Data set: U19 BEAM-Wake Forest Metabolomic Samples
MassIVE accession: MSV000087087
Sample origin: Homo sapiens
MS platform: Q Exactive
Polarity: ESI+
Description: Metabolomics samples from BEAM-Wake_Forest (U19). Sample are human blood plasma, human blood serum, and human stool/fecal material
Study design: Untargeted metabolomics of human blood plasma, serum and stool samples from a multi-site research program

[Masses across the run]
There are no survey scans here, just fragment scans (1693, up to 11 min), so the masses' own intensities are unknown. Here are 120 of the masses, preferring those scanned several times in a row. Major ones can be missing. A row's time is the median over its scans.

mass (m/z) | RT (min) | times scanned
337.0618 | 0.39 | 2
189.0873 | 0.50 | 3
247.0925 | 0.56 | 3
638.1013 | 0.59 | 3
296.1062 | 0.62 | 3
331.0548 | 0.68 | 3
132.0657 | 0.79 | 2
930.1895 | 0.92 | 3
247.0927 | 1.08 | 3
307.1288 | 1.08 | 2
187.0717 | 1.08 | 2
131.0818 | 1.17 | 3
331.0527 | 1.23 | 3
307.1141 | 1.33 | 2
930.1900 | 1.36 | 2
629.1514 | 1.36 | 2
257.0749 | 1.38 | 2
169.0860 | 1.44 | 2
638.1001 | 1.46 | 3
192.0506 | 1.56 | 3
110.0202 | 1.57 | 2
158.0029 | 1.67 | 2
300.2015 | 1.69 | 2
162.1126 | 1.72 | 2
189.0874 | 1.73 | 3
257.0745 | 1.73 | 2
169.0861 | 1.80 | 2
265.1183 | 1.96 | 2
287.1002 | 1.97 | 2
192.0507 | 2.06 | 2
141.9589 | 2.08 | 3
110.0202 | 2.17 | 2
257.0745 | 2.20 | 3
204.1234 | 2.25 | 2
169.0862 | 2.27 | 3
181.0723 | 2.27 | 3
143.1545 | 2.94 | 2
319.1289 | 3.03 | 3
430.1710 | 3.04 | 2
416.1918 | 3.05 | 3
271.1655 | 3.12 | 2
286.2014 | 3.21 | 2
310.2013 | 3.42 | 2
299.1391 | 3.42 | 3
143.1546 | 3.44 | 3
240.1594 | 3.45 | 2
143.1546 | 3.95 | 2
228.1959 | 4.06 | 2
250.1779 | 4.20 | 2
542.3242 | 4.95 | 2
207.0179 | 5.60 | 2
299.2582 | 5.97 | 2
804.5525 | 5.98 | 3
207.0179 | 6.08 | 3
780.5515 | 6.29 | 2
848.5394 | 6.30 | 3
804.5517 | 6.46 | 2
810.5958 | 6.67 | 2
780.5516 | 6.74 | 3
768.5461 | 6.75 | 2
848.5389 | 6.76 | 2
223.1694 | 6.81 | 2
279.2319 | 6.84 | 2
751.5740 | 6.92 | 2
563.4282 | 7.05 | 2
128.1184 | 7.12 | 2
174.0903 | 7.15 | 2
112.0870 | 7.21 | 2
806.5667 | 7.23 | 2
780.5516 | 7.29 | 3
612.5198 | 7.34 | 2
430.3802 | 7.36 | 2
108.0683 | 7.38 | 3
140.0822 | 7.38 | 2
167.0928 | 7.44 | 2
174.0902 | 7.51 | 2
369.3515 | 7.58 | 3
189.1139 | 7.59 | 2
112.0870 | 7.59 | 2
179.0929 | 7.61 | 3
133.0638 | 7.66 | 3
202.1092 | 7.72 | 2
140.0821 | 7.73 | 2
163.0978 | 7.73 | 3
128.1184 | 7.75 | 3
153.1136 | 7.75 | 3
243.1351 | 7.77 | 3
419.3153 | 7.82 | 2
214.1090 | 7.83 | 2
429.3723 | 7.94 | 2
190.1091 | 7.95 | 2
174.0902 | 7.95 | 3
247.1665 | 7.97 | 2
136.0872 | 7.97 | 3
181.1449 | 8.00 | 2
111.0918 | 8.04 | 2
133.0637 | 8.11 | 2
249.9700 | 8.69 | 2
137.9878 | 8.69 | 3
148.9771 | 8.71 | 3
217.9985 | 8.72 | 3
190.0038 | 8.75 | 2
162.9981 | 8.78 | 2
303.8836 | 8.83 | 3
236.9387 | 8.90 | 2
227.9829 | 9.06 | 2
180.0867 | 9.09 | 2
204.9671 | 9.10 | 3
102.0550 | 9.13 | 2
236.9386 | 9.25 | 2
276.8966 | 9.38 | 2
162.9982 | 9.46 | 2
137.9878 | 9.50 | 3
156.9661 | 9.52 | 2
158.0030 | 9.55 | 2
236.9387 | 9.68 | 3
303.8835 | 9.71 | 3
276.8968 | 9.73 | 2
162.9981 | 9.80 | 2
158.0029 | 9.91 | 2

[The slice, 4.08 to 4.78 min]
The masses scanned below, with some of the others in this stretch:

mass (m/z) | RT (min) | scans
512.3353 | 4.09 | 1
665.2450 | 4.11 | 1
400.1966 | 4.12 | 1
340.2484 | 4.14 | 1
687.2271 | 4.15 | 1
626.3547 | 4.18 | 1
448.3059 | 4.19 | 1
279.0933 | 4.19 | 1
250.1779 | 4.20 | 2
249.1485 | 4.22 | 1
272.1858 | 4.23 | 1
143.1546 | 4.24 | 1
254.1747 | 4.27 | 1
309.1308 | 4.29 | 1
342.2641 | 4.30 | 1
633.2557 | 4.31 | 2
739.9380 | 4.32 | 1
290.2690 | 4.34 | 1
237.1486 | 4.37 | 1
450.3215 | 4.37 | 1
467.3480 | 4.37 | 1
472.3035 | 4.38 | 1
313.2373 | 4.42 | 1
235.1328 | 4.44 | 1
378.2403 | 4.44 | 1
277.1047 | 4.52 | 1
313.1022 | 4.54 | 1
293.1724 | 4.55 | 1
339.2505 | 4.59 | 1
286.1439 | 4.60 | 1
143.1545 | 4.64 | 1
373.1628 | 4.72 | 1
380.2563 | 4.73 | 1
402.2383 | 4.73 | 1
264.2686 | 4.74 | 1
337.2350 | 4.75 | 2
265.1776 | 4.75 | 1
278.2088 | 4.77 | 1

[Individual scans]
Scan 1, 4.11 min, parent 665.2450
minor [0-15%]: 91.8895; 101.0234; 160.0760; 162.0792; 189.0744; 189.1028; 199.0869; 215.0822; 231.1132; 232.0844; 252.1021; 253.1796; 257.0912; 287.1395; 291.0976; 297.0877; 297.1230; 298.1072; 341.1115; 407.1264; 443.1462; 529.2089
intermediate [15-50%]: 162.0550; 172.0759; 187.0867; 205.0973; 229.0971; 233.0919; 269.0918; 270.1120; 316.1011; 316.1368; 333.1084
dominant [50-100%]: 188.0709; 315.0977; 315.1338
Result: By mass alone: 101.0234 C4H5O3+.

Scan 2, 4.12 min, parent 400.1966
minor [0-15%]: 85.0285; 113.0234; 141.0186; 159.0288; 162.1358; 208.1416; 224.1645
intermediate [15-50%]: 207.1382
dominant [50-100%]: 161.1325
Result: Likely CC(C)Cc1ccc(C(C)C(=O)OC2OC(C(=O)O)C(O)C(O)C2O)cc1 or a close isomer (C19H26O8, [M+NH4]+).
Assigned peaks: 85.0285 = C4H5O2+ | 141.0186 = C6H5O4+ | 161.1325 = C12H17+ | 207.1382 = C13H19O2+ (C6H11NO6 lost) | 224.1645 = C13H22NO2+ (C6H8O6 lost)

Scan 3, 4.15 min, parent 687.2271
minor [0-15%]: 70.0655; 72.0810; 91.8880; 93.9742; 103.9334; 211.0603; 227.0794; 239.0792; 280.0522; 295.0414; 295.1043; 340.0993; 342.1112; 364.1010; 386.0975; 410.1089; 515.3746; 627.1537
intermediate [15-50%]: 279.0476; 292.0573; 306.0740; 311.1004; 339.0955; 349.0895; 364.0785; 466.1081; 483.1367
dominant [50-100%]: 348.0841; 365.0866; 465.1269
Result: By mass alone: 72.0810 C4H10N+, 70.0655 C4H8N+.

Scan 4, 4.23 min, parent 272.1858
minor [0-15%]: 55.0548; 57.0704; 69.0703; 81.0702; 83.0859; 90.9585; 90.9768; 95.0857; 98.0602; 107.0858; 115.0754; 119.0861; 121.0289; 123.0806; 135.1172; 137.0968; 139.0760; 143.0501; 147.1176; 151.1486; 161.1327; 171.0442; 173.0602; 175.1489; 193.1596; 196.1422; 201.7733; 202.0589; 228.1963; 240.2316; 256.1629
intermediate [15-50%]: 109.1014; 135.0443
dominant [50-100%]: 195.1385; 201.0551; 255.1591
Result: C14H26NO4+; most likely C14H22O4 as [M+NH4]+. No structure assigned.
Assigned peaks: 55.0548 = C4H7+ | 81.0702 = C6H9+ (C8H17NO4 lost) | 83.0859 = C6H11+ (C8H15NO4 lost) | 95.0857 = C7H11+ (C7H15NO4 lost) | 107.0858 = C8H11+ (C6H15NO4 lost) | 109.1014 = C8H13+ (C6H13NO4 lost) | 119.0861 = C9H11+ | 123.0806 = C8H11O+ (C6H15NO3 lost) | 135.0443 = C8H7O2+ | 135.1172 = C10H15+ (C4H11NO4 lost) | 137.0968 = C9H13O+ (C5H13NO3 lost) | 139.0760 = C8H11O2+ (C6H15NO2 lost) | 147.1176 = C11H15+ | 151.1486 = C11H19+ (C3H7NO4 lost) | 161.1327 = C12H17+ | 175.1489 = C13H19+ | 193.1596 = C13H21O+ (CH5NO3 lost) | 195.1385 = C12H19O2+ (C2H7NO2 lost) | 228.1963 = C13H26NO2+ (CO2 lost) | 255.1591 = C14H23O4+ (NH3 lost)

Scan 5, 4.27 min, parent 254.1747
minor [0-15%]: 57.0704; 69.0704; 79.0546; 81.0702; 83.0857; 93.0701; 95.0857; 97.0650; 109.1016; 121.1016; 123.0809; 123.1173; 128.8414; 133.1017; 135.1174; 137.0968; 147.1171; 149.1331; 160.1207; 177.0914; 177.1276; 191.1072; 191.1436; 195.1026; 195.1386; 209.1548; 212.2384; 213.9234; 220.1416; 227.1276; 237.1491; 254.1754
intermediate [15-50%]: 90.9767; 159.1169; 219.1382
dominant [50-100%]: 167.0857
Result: C14H24NO3+; most likely C14H20O3 as [M+NH4]+. No structure assigned. Much of the strong signal is not assigned to this ion.

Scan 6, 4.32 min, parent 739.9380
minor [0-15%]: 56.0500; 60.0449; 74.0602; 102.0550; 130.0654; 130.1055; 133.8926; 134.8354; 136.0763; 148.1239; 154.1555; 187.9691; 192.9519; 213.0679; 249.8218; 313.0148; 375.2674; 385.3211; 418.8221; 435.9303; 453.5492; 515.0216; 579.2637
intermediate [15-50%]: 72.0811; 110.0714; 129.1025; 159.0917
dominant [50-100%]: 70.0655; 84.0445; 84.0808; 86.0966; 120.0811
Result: By mass alone: 159.0917 C10H11N2+, 136.0763 C8H10NO+, 130.0654 C9H8N+, 129.1025 C6H13N2O+, 120.0811 C8H10N+, 110.0714 C5H8N3+, 102.0550 C4H8NO2+, 86.0966 C5H12N+, 84.0808 C5H10N+, 84.0445 C4H6NO+, 74.0602 C3H8NO+, 72.0811 C4H10N+, 70.0655 C4H8N+, 60.0449 C2H6NO+, 56.0500 C3H6N+. Often a marker: 159.0917 (tryptophan immonium), 120.0811 (phenylalanine immonium), 110.0714 (histidine immonium); isomers are possible.

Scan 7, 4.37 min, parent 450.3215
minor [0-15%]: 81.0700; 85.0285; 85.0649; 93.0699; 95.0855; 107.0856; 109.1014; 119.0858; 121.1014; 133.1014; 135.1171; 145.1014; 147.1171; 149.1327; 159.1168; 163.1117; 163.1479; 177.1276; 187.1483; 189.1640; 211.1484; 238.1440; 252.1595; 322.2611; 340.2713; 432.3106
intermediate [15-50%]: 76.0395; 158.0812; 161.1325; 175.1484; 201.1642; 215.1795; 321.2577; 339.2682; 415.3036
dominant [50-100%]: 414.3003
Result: [M+H]+, C26H43NO5, CC(CCC(=O)NCC(=O)O)C1CCC2C3C(O)CC4CC(O)CCC4(C)C3CCC12C, Glycoursodeoxycholic acid [level 2].
Assigned peaks: 76.0395 = C2H6NO2+ | 81.0700 = C6H9+ | 85.0649 = C5H9O+ | 93.0699 = C7H9+ | 95.0855 = C7H11+ | 107.0856 = C8H11+ | 109.1014 = C8H13+ | 119.0858 = C9H11+ | 121.1014 = C9H13+ | 133.1014 = C10H13+ | 135.1171 = C10H15+ | 145.1014 = C11H13+ | 147.1171 = C11H15+ | 149.1327 = C11H17+ | 158.0812 = C7H12NO3+ (piece *C(C)CCC(=O)NCC(=O)O) | 159.1168 = C12H15+ | 161.1325 = C12H17+ | 163.1117 = C11H15O+ | 163.1479 = C12H19+ | 175.1484 = C13H19+ | 177.1276 = C12H17O+ | 187.1483 = C14H19+ | 189.1640 = C14H21+ | 201.1642 = C15H21+ | 211.1484 = C16H19+ | 215.1795 = C16H23+ | 238.1440 = C13H20NO3+ | 252.1595 = C14H22NO3+ (C12H22O2 lost) | 321.2577 = C24H33+ | 339.2682 = C24H35O+ | 414.3003 = C26H40NO3+ (2 H2O lost) | 432.3106 = C26H42NO4+ (H2O lost)

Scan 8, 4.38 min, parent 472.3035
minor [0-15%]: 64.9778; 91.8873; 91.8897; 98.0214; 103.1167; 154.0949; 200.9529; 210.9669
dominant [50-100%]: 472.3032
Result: Elutes with scan 7, and the two masses fit one molecule, C26H43NO5, as [M+H]+ there and [M+Na]+ here. So this ion is probably C26H43NNaO5+.

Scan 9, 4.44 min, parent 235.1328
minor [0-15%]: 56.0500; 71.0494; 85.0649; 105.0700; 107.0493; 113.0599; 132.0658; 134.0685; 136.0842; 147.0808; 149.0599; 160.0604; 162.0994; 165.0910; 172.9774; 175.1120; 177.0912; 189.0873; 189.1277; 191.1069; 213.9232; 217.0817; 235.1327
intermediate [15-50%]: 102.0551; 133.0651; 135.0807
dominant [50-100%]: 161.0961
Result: C14H19O3+; most likely C14H18O3 as [M+H]+. No structure assigned.
Assigned peaks: 71.0494 = C4H7O+ (C10H12O2 lost) | 85.0649 = C5H9O+ (C9H10O2 lost) | 107.0493 = C7H7O+ (C7H12O2 lost) | 113.0599 = C6H9O2+ (C8H10O lost) | 133.0651 = C9H9O+ (C5H10O2 lost) | 135.0807 = C9H11O+ (C5H8O2 lost) | 149.0599 = C9H9O2+ (C5H10O lost) | 161.0961 = C11H13O+ (C3H6O2 lost) | 165.0910 = C10H13O2+ (C4H6O lost) | 175.1120 = C12H15O+ (C2H4O2 lost) | 189.1277 = C13H17O+ (CH2O2 lost) | 235.1327 = C14H19O3+ (precursor)

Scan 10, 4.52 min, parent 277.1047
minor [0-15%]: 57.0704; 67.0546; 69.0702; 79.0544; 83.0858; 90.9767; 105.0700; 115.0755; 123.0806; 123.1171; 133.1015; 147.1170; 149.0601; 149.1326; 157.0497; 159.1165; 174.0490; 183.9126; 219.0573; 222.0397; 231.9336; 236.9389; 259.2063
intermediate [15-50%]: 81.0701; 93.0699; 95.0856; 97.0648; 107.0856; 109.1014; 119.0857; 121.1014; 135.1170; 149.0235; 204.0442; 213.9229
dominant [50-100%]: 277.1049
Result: Ion formula C13H18NaO5+; adduct and structure open. This ion alone may not settle the call.
Assigned peaks: 57.0704 = C4H9+ | 67.0546 = C5H7+ | 69.0702 = C5H9+ | 79.0544 = C6H7+ (C7H11NaO5 lost) | 81.0701 = C6H9+ (C7H9NaO5 lost) | 83.0858 = C6H11+ (C7H7NaO5 lost) | 93.0699 = C7H9+ (C6H9NaO5 lost) | 95.0856 = C7H11+ (C6H7NaO5 lost) | 97.0648 = C6H9O+ (C7H9NaO4 lost) | 105.0700 = C8H9+ (C5H9NaO5 lost) | 107.0856 = C8H11+ (C5H7NaO5 lost) | 109.1014 = C8H13+ (C5H5NaO5 lost) | 115.0755 = C6H11O2+ (C7H7NaO3 lost) | 119.0857 = C9H11+ (C4H7NaO5 lost) | 121.1014 = C9H13+ (C4H5NaO5 lost) | 123.0806 = C8H11O+ (C5H7NaO4 lost) | 123.1171 = C9H15+ (C4H3NaO5 lost) | 133.1015 = C10H13+ (C3H5NaO5 lost) | 135.1170 = C10H15+ (C3H3NaO5 lost) | 147.1170 = C11H15+ (C2H3NaO5 lost) | 149.0235 = C8H5O3+ | 149.0601 = C9H9O2+ (C4H9NaO3 lost) | 149.1326 = C11H17+ (C2HNaO5 lost) | 157.0497 = C7H9O4+ (C6H9NaO lost) | 159.1165 = C12H15+ (CH3NaO5 lost) | 277.1049 = C13H18NaO5+ (precursor)

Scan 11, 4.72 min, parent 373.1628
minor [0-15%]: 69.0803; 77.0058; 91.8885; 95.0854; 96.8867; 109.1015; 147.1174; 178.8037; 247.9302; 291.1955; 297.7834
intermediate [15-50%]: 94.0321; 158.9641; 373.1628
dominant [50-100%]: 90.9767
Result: Ion formula C19H26NaO6+; adduct and structure open. This ion alone may not settle the call. Much of the strong signal is not assigned to this ion.

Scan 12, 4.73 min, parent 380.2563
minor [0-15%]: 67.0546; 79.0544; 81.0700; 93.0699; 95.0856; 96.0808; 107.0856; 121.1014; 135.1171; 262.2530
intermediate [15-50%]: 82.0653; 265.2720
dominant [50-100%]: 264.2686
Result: Probably SPBP 18:1;O2, C18H38NO5P, as [M+H]+. Much of the strong signal is not assigned to this ion.

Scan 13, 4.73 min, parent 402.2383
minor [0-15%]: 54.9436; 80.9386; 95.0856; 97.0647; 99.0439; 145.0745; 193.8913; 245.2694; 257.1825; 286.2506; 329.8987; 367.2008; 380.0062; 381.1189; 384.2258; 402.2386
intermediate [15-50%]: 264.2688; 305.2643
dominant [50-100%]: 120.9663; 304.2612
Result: Comes out with scan 12, and together they fit one molecule, C18H38NO5P, as [M+H]+ there and [M+Na]+ here. That would make the ion C18H38NNaO5P+.

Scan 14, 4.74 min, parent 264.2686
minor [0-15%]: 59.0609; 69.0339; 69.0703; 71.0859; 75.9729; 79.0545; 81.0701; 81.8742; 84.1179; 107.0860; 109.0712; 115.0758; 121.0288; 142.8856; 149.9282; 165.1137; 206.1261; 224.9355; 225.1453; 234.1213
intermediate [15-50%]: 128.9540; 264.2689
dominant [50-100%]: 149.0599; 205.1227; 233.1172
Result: Ion formula C18H34N+; adduct and structure open. A better scan would help confirm this. Much of the strong signal is not assigned to this ion.

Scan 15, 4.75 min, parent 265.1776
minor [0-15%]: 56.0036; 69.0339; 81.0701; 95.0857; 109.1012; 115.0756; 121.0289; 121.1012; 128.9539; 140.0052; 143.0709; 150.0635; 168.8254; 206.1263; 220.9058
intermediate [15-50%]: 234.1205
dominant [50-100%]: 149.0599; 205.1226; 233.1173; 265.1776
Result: Ion formula C14H26NaO3+; adduct and structure open. This ion alone may not settle the call. Much of the strong signal is not assigned to this ion.

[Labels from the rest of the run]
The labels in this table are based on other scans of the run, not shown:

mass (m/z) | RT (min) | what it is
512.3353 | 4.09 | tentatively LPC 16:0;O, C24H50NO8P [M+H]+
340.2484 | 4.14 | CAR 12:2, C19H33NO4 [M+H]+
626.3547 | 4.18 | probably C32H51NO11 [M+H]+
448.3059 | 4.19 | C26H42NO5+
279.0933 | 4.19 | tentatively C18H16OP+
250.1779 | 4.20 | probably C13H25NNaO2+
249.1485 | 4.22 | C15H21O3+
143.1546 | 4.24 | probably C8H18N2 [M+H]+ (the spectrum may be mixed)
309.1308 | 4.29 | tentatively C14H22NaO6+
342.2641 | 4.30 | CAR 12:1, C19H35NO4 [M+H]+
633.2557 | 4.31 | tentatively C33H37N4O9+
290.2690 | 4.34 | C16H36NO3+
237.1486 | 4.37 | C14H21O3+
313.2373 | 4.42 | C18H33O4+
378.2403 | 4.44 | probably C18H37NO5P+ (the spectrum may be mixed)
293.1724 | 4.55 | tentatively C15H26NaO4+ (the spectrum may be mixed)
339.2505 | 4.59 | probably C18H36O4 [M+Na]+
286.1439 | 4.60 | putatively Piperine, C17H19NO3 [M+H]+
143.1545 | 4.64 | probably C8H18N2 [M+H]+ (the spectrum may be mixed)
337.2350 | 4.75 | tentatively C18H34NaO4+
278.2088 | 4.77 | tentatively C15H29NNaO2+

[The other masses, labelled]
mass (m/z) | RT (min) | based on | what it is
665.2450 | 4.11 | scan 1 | unknown
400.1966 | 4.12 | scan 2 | likely CC(C)Cc1ccc(C(C)C(=O)OC2OC(C(=O)O)C(O)C(O)C2O)cc1 or an isomer, C19H26O8 [M+NH4]+
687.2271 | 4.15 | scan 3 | unknown
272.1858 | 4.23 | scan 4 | probably C14H22O4 [M+NH4]+
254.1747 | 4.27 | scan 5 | probably C14H20O3 [M+NH4]+ (the spectrum may be mixed)
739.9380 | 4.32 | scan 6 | unknown
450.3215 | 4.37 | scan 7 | putatively Glycoursodeoxycholic acid, C26H43NO5 [M+H]+
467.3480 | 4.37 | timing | probably [M+NH4]+ of the molecule that gives 450.3215 (putatively Glycoursodeoxycholic acid)
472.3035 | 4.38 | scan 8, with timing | probably [M+Na]+ of the molecule that gives 450.3215 (putatively Glycoursodeoxycholic acid)
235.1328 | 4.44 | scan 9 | probably C14H18O3 [M+H]+
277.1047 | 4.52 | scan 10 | probably C13H18NaO5+
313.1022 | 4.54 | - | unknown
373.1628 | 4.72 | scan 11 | probably C19H26NaO6+ (the spectrum may be mixed)
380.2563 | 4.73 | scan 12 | likely SPBP 18:1;O2, C18H38NO5P [M+H]+ (the spectrum may be mixed)
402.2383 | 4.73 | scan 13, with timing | probably [M+Na]+ of the molecule that gives 380.2563 (likely SPBP 18:1;O2)
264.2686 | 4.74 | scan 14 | probably C18H34N+ (the spectrum may be mixed)
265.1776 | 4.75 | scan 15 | probably C14H26NaO3+ (the spectrum may be mixed)

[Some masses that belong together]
- At 4.37 min, 3 masses probably come from one molecule, putatively Glycoursodeoxycholic acid (C26H43NO5): 450.3215 [M+H]+, 472.3035 [M+Na]+ and 467.3480 [M+NH4]+.
- At 4.73 min, 2 masses probably come from one molecule, likely SPBP 18:1;O2 (C18H38NO5P): 380.2563 [M+H]+ and 402.2383 [M+Na]+.